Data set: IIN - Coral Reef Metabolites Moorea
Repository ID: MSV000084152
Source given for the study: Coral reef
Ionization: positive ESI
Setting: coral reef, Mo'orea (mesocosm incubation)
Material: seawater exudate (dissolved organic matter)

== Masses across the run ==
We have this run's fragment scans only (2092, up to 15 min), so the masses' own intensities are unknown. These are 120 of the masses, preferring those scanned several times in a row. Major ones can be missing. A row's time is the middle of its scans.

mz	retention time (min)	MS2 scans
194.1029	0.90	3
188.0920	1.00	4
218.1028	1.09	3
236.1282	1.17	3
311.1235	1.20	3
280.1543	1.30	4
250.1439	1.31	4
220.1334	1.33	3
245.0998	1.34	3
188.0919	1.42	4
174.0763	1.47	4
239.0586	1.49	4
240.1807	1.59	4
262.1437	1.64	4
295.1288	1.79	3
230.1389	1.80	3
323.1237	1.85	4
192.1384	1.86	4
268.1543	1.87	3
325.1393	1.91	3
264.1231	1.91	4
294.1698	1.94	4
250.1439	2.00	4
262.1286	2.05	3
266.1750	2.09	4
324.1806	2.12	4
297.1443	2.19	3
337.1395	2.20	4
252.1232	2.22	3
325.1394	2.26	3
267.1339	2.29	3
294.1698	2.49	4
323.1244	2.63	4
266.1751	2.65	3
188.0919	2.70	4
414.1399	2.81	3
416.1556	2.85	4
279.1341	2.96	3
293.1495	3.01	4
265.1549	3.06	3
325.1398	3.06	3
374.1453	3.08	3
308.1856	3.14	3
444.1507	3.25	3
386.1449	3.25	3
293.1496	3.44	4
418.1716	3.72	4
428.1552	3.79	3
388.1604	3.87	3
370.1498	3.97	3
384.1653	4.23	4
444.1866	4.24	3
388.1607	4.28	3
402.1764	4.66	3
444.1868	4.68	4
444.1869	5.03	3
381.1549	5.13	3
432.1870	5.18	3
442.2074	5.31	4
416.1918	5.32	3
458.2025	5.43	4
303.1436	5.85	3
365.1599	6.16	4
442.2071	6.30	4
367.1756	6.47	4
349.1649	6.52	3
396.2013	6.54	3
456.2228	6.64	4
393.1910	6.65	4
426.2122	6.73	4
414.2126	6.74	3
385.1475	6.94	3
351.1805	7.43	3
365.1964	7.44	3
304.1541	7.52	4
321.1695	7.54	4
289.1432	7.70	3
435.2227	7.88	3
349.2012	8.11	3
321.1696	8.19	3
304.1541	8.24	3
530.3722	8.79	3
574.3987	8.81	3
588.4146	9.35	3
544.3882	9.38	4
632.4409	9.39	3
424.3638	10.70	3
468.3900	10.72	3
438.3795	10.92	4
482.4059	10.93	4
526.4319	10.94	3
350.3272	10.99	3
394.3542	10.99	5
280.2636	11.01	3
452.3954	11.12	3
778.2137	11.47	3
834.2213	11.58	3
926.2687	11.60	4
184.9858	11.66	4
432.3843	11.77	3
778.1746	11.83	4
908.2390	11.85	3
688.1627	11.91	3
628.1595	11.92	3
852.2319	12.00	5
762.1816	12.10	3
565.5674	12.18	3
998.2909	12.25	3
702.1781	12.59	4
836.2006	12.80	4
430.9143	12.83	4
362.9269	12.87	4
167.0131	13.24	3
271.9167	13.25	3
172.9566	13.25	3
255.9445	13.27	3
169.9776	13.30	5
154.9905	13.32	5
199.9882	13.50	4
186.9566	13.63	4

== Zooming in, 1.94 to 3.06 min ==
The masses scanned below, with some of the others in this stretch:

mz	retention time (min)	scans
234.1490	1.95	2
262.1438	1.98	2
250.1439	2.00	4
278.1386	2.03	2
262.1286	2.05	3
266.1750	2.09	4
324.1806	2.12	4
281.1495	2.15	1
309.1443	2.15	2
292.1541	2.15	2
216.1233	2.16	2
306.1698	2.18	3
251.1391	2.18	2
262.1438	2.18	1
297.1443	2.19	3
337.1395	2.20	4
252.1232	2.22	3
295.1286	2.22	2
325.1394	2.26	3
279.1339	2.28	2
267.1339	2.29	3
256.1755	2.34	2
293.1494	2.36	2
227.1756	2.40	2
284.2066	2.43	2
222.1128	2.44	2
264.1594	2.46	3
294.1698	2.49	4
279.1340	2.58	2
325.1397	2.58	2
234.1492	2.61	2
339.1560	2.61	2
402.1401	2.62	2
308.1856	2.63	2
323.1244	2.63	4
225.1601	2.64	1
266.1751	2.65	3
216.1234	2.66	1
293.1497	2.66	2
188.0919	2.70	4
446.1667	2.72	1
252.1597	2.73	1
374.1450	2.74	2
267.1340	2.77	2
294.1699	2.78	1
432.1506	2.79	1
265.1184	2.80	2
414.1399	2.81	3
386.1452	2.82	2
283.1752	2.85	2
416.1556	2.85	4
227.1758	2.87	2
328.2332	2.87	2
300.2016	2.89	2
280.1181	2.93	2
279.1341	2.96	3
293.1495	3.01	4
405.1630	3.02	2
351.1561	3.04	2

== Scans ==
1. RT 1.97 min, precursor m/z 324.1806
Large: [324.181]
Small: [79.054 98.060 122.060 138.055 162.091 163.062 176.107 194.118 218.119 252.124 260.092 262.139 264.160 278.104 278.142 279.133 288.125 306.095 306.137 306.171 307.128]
Ion formula probably C17H26NO5+. This spectrum alone may not be enough to confirm it.

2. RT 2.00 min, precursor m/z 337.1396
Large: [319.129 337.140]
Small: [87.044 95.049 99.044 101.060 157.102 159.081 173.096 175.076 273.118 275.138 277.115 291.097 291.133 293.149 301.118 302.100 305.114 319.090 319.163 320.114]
Ion formula probably C16H21N2O6+. (p = 0.85).
Annotated peaks: m/z 87.044 C4H7O2+; m/z 95.049 C6H7O+; m/z 99.044 C5H7O2+; m/z 101.060 C5H9O2+; m/z 157.102 C12H13+; m/z 159.081 C11H11O+; m/z 173.096 C12H13O+; m/z 175.076 C11H11O2+; m/z 275.138 C15H19N2O3+; m/z 291.097 C14H15N2O5+; m/z 291.133 C15H19N2O4+; m/z 293.149 C15H21N2O4+; m/z 301.118 C16H17N2O4+; m/z 305.114 C15H17N2O5+; m/z 319.129 C16H19N2O5+; m/z 320.114 C16H18NO6+; m/z 337.140 precursor

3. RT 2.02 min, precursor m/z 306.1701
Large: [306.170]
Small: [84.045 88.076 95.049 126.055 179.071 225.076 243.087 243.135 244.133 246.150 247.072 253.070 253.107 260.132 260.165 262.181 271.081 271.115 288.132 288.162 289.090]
Ion formula probably C17H24NO4+.

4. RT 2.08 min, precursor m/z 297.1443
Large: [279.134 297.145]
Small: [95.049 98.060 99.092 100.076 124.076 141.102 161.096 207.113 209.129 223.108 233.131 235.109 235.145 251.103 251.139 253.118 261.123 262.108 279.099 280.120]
Ion formula C14H21N2O5+; adduct and structure open. (p = 0.99).
Annotated peaks: m/z 95.049 C6H7O+; m/z 98.060 C5H8NO+; m/z 99.092 C5H11N2+; m/z 100.076 C5H10NO+; m/z 124.076 C7H10NO+; m/z 141.102 C7H13N2O+; m/z 161.096 C11H13O+; m/z 207.113 C11H15N2O2+; m/z 209.129 C11H17N2O2+; m/z 223.108 C11H15N2O3+; m/z 235.145 C13H19N2O2+; m/z 251.103 C12H15N2O4+; m/z 251.139 C13H19N2O3+; m/z 253.118 C12H17N2O4+; m/z 261.123 C14H17N2O3+; m/z 262.108 C14H16NO4+; m/z 279.134 C14H19N2O4+; m/z 297.145 precursor

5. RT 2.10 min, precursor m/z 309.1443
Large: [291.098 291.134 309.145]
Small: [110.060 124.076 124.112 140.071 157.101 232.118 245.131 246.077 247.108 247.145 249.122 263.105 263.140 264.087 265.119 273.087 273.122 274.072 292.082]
Ion formula C15H21N2O5+; adduct and structure open. (p = 0.99).
Annotated peaks: m/z 110.060 C6H8NO+; m/z 124.076 C7H10NO+; m/z 124.112 C8H14N+; m/z 140.071 C7H10NO2+; m/z 157.101 C12H13+; m/z 232.118 C10H18NO5+; m/z 246.077 C13H12NO4+; m/z 247.108 C13H15N2O3+; m/z 247.145 C14H19N2O2+; m/z 263.140 C14H19N2O3+; m/z 264.087 C13H14NO5+; m/z 265.119 C13H17N2O4+; m/z 291.134 C15H19N2O4+; m/z 309.145 precursor

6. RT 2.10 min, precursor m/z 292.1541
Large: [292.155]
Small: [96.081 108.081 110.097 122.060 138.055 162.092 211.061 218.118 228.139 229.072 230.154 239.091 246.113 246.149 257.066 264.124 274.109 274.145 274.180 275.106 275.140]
Ion formula C16H22NO4+; adduct and structure open. (p = 0.92).
Annotated peaks: m/z 96.081 C6H10N+; m/z 108.081 C7H10N+; m/z 110.097 C7H12N+; m/z 122.060 C7H8NO+; m/z 138.055 C7H8NO2+; m/z 162.092 C10H12NO+; m/z 218.118 C13H16NO2+; m/z 228.139 C15H18NO+; m/z 230.154 C15H20NO+; m/z 246.113 C14H16NO3+; m/z 246.149 C15H20NO2+; m/z 264.124 C14H18NO4+; m/z 274.145 C16H20NO3+; m/z 292.155 precursor

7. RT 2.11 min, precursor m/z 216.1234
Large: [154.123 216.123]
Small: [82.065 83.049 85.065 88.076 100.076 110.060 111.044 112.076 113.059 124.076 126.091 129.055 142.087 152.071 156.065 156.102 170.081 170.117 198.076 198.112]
Ion C10H18NO4+, likely [M+H]+ of C10H17NO4; structure open. (p = 0.78).
Annotated peaks: m/z 82.065 C5H8N+; m/z 83.049 C5H7O+; m/z 85.065 C5H9O+; m/z 88.076 C4H10NO+; m/z 100.076 C5H10NO+; m/z 110.060 C6H8NO+; m/z 111.044 C6H7O2+; m/z 112.076 C6H10NO+; m/z 113.059 C6H9O2+; m/z 124.076 C7H10NO+; m/z 126.091 C7H12NO+; m/z 129.055 C6H9O3+; m/z 142.087 C7H12NO2+; m/z 152.071 C8H10NO2+; m/z 154.123 C9H16NO+; m/z 156.065 C7H10NO3+; m/z 156.102 C8H14NO2+; m/z 170.081 C8H12NO3+; m/z 170.117 C9H16NO2+; m/z 198.112 C10H16NO3+; m/z 216.123 precursor

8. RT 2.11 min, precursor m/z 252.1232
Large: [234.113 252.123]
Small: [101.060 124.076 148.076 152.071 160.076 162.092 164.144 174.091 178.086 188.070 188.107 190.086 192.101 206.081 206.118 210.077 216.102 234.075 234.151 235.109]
Ion C13H18NO4+, likely [M+H]+ of C13H17NO4; structure open. (p = 0.93).
Annotated peaks: m/z 206.118 C12H16NO2+; m/z 216.102 C13H14NO2+; m/z 234.113 C13H16NO3+; m/z 252.123 precursor

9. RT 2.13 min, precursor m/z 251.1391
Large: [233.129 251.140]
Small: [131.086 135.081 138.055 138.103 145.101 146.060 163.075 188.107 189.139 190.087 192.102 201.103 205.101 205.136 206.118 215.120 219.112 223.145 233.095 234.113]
Ion formula C13H19N2O3+; adduct and structure open. (p = 0.95).
Annotated peaks: m/z 131.086 C10H11+; m/z 135.081 C9H11O+; m/z 138.055 C7H8NO2+; m/z 145.101 C11H13+; m/z 146.060 C9H8NO+; m/z 163.075 C10H11O2+; m/z 188.107 C12H14NO+; m/z 189.139 C12H17N2+; m/z 190.087 C11H12NO2+; m/z 192.102 C11H14NO2+; m/z 201.103 C12H13N2O+; m/z 206.118 C12H16NO2+; m/z 219.112 C12H15N2O2+; m/z 223.145 C12H19N2O2+; m/z 233.129 C13H17N2O2+; m/z 234.113 C13H16NO3+; m/z 251.140 precursor

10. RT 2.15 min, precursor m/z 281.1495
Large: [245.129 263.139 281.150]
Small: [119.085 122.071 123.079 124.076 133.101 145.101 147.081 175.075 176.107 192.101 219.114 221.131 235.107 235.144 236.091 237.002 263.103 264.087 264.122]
Ion formula C14H21N2O4+; adduct and structure open. (p = 0.99).
Annotated peaks: m/z 235.107 C12H15N2O3+; m/z 245.129 C14H17N2O2+; m/z 263.139 C14H19N2O3+; m/z 281.150 precursor
Ranked candidates for C14H20N2O4 [M+H]+: 0.14 NCCCC(NC(Cc1ccccc1)C(=O)O)C(=O)O; 0.09 2,5-bis(propylamino)terephthalic acid, CCCNc1cc(C(=O)O)c(NCCC)cc1C(=O)O; 0.77 not listed

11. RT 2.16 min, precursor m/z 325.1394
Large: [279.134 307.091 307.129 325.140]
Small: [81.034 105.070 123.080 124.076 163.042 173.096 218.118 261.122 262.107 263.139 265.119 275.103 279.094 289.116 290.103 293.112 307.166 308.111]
Ion C15H21N2O6+, likely [M+H]+ of C15H20N2O6; structure open. (p = 0.74).
Annotated peaks: m/z 81.034 C5H5O+; m/z 105.070 C8H9+; m/z 123.080 C8H11O+; m/z 124.076 C7H10NO+; m/z 173.096 C12H13O+; m/z 218.118 C13H16NO2+; m/z 262.107 C14H16NO4+; m/z 263.139 C14H19N2O3+; m/z 265.119 C13H17N2O4+; m/z 275.103 C14H15N2O4+; m/z 279.134 C14H19N2O4+; m/z 290.103 C15H16NO5+; m/z 293.112 C14H17N2O5+; m/z 307.129 C15H19N2O5+; m/z 325.140 precursor

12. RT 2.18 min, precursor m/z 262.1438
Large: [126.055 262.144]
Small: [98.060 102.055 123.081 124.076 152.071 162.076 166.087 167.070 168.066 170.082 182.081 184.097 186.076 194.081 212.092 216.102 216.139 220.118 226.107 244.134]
Ion formula C15H20NO3+; adduct and structure open. (p = 0.99).
Annotated peaks: m/z 98.060 C5H8NO+; m/z 102.055 C4H8NO2+; m/z 123.081 C8H11O+; m/z 124.076 C7H10NO+; m/z 126.055 C6H8NO2+; m/z 152.071 C8H10NO2+; m/z 166.087 C9H12NO2+; m/z 167.070 C9H11O3+; m/z 168.066 C8H10NO3+; m/z 170.082 C8H12NO3+; m/z 182.081 C9H12NO3+; m/z 184.097 C9H14NO3+; m/z 194.081 C10H12NO3+; m/z 216.102 C13H14NO2+; m/z 216.139 C14H18NO+; m/z 244.134 C15H18NO2+; m/z 262.144 precursor

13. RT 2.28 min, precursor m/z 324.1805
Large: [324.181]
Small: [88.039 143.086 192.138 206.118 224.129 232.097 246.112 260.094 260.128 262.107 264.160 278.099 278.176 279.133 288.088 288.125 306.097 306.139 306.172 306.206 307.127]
Ion formula probably C17H26NO5+. This scan alone may not settle the call.

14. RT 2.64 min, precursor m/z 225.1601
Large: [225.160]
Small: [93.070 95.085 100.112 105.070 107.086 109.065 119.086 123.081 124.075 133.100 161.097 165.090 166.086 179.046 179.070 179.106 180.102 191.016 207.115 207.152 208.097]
Ion formula probably C12H21N2O2+. This spectrum alone may not be enough to confirm it. (p = 0.69).
Annotated peaks: m/z 93.070 C7H9+; m/z 95.085 C7H11+; m/z 100.112 C6H14N+; m/z 105.070 C8H9+; m/z 107.086 C8H11+; m/z 109.065 C7H9O+; m/z 119.086 C9H11+; m/z 123.081 C8H11O+; m/z 124.075 C7H10NO+; m/z 133.100 C10H13+; m/z 161.097 C11H13O+; m/z 166.086 C9H12NO2+; m/z 180.102 C10H14NO2+; m/z 225.160 precursor

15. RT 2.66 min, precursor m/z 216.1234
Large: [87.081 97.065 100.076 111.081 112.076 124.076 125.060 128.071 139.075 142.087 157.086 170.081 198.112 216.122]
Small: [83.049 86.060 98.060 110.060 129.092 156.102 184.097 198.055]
Ion formula C10H18NO4+; adduct and structure open. (p = 1.00).
Annotated peaks: m/z 83.049 C5H7O+; m/z 86.060 C4H8NO+; m/z 87.081 C5H11O+; m/z 97.065 C6H9O+; m/z 98.060 C5H8NO+; m/z 100.076 C5H10NO+; m/z 110.060 C6H8NO+; m/z 111.081 C7H11O+; m/z 112.076 C6H10NO+; m/z 124.076 C7H10NO+; m/z 125.060 C7H9O2+; m/z 128.071 C6H10NO2+; m/z 129.092 C7H13O2+; m/z 139.075 C8H11O2+; m/z 142.087 C7H12NO2+; m/z 156.102 C8H14NO2+; m/z 157.086 C8H13O3+; m/z 170.081 C8H12NO3+; m/z 184.097 C9H14NO3+; m/z 198.112 C10H16NO3+; m/z 216.122 precursor

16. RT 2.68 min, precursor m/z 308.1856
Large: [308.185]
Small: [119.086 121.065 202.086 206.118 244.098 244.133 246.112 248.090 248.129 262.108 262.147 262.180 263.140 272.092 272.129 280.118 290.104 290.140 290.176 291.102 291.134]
Losses from the precursor: CH2O2 to 262.180. Low-mass fragments fit 121.065 C8H9O+, 119.086 C9H11+.

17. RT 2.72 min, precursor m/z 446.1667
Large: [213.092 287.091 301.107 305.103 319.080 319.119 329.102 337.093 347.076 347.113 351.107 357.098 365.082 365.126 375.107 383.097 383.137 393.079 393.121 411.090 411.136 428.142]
Ion C19H28NO11+, likely [M+NH4]+ of C19H24O11; structure open. (p = 0.95).
Annotated peaks: m/z 213.092 C14H13O2+; m/z 287.091 C16H15O5+; m/z 301.107 C17H17O5+; m/z 305.103 C16H17O6+; m/z 319.119 C17H19O6+; m/z 329.102 C18H17O6+; m/z 337.093 C16H17O8+; m/z 347.076 C17H15O8+; m/z 347.113 C18H19O7+; m/z 351.107 C17H19O8+; m/z 357.098 C19H17O7+; m/z 375.107 C19H19O8+; m/z 383.097 C17H19O10+

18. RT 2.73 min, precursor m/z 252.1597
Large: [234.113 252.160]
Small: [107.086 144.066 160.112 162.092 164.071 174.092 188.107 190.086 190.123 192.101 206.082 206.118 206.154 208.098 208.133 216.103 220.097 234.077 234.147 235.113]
Ion formula probably C14H22NO3+.

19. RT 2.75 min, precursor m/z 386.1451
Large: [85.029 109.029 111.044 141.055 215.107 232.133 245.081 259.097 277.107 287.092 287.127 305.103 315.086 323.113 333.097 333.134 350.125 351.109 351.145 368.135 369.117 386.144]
Ion formula C17H24NO9+; adduct and structure open. (p = 1.00).
Annotated peaks: m/z 85.029 C4H5O2+; m/z 109.029 C6H5O2+; m/z 111.044 C6H7O2+; m/z 141.055 C7H9O3+; m/z 215.107 C14H15O2+; m/z 232.133 C14H18NO2+; m/z 245.081 C14H13O4+; m/z 259.097 C15H15O4+; m/z 277.107 C15H17O5+; m/z 287.092 C16H15O5+; m/z 305.103 C16H17O6+; m/z 315.086 C17H15O6+; m/z 323.113 C16H19O7+; m/z 333.097 C17H17O7+; m/z 350.125 C17H20NO7+; m/z 351.109 C17H19O8+; m/z 368.135 C17H22NO8+; m/z 369.117 C17H21O9+; m/z 386.144 precursor

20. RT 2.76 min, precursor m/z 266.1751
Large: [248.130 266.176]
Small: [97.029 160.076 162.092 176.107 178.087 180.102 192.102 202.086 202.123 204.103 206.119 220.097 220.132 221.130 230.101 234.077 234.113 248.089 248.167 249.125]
Ion formula probably C15H24NO3+.

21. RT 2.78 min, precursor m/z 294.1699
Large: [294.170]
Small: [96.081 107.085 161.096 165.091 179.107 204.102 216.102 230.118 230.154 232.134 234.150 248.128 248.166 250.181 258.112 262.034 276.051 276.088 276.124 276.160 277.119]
Ion formula C16H24NO4+; adduct and structure open. (p = 1.00).
Annotated peaks: m/z 96.081 C6H10N+; m/z 107.085 C8H11+; m/z 161.096 C11H13O+; m/z 165.091 C10H13O2+; m/z 179.107 C11H15O2+; m/z 204.102 C12H14NO2+; m/z 216.102 C13H14NO2+; m/z 230.118 C14H16NO2+; m/z 230.154 C15H20NO+; m/z 232.134 C14H18NO2+; m/z 234.150 C14H20NO2+; m/z 248.128 C14H18NO3+; m/z 248.166 C15H22NO2+; m/z 250.181 C15H24NO2+; m/z 276.160 C16H22NO3+; m/z 294.170 precursor

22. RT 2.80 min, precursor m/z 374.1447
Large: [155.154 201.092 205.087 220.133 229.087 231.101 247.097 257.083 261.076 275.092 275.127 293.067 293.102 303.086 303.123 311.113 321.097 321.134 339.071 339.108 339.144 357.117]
Ion C16H24NO9+, likely [M+NH4]+ of C16H20O9; structure open. (p = 0.96).
Annotated peaks: m/z 201.092 C13H13O2+; m/z 205.087 C12H13O3+; m/z 220.133 C13H18NO2+; m/z 229.087 C14H13O3+; m/z 247.097 C14H15O4+; m/z 261.076 C14H13O5+; m/z 275.092 C15H15O5+; m/z 293.067 C14H13O7+; m/z 293.102 C15H17O6+; m/z 303.086 C16H15O6+; m/z 311.113 C15H19O7+; m/z 321.097 C16H17O7+; m/z 339.108 C16H19O8+

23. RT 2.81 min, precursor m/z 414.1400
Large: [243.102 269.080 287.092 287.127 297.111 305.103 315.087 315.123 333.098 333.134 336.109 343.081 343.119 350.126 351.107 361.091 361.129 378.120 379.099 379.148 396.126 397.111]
Ion formula C18H24NO10+; adduct and structure open. (p = 0.96).
Annotated peaks: m/z 243.102 C15H15O3+; m/z 269.080 C16H13O4+; m/z 287.092 C16H15O5+; m/z 287.127 C17H19O4+; m/z 305.103 C16H17O6+; m/z 315.087 C17H15O6+; m/z 333.098 C17H17O7+; m/z 336.109 C16H18NO7+; m/z 343.081 C18H15O7+; m/z 351.107 C17H19O8+; m/z 378.120 C18H20NO8+

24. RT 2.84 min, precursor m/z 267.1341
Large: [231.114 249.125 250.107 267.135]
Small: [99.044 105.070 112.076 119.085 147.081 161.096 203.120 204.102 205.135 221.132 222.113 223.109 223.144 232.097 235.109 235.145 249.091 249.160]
Ion C13H19N2O4+, likely [M+H]+ of C13H18N2O4; structure open.

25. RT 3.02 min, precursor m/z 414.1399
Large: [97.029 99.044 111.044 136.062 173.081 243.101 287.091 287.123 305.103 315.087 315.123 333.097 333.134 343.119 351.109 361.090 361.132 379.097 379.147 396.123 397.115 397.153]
Ion C18H24NO10+, likely [M+NH4]+ of C18H20O10; structure open. (p = 0.94).
Annotated peaks: m/z 97.029 C5H5O2+; m/z 99.044 C5H7O2+; m/z 111.044 C6H7O2+; m/z 173.081 C8H13O4+; m/z 243.101 C15H15O3+; m/z 287.091 C16H15O5+; m/z 305.103 C16H17O6+; m/z 315.087 C17H15O6+; m/z 333.097 C17H17O7+; m/z 351.109 C17H19O8+; m/z 397.115 C18H21O10+

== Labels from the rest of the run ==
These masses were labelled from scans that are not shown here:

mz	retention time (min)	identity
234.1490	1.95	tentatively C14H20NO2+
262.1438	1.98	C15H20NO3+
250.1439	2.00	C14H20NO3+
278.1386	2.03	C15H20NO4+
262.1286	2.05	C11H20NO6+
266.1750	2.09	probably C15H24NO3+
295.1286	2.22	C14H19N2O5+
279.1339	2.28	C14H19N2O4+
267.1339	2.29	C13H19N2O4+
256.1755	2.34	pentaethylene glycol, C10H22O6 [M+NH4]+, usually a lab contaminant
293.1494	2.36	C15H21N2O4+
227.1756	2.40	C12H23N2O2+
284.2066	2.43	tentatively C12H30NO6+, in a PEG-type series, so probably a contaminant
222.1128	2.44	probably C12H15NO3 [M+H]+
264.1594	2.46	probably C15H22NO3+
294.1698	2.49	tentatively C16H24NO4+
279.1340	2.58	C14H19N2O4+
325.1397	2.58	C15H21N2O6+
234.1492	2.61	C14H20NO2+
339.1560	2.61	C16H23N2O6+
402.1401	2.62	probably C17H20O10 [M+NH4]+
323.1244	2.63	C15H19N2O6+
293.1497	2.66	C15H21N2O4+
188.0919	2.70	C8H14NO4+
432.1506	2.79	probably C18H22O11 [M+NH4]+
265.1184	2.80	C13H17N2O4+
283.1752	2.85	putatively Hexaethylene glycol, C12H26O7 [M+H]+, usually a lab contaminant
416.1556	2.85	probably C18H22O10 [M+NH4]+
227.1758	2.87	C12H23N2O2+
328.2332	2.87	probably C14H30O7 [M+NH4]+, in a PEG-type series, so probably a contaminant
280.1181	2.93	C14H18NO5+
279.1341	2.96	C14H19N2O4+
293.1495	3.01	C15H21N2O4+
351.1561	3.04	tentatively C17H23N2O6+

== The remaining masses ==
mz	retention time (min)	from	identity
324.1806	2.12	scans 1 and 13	tentatively C17H26NO5+
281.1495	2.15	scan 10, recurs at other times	C14H21N2O4+ (perhaps background, or a peak's tail)
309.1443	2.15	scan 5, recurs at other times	C15H21N2O5+ (perhaps background, or a peak's tail)
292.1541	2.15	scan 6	C16H22NO4+
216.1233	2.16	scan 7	probably C10H17NO4 [M+H]+
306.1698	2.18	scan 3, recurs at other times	tentatively C17H24NO4+ (perhaps background, or a peak's tail)
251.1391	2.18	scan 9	C13H19N2O3+
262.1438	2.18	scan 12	C15H20NO3+
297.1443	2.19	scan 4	C14H21N2O5+
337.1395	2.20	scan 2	tentatively C16H21N2O6+
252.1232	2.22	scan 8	probably C13H17NO4 [M+H]+
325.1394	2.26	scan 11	probably C15H20N2O6 [M+H]+
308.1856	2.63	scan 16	not assigned
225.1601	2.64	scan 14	tentatively C12H21N2O2+
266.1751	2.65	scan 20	tentatively C15H24NO3+
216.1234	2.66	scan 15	C10H18NO4+
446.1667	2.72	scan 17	probably C19H24O11 [M+NH4]+
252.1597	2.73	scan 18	tentatively C14H22NO3+
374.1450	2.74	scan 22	probably C16H20O9 [M+NH4]+
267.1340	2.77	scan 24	probably C13H18N2O4 [M+H]+
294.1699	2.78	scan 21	C16H24NO4+
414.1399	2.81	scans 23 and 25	probably C18H20O10 [M+NH4]+
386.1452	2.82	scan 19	C17H24NO9+
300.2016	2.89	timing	probably [M+NH4]+ of the molecule that gives 283.1752 (putatively Hexaethylene glycol), usually a lab contaminant
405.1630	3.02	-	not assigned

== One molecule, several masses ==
- At 2.85 min, 2 masses probably come from one molecule, putatively Hexaethylene glycol (C12H26O7), usually a lab contaminant: 283.1752 [M+H]+ and 300.2016 [M+NH4]+.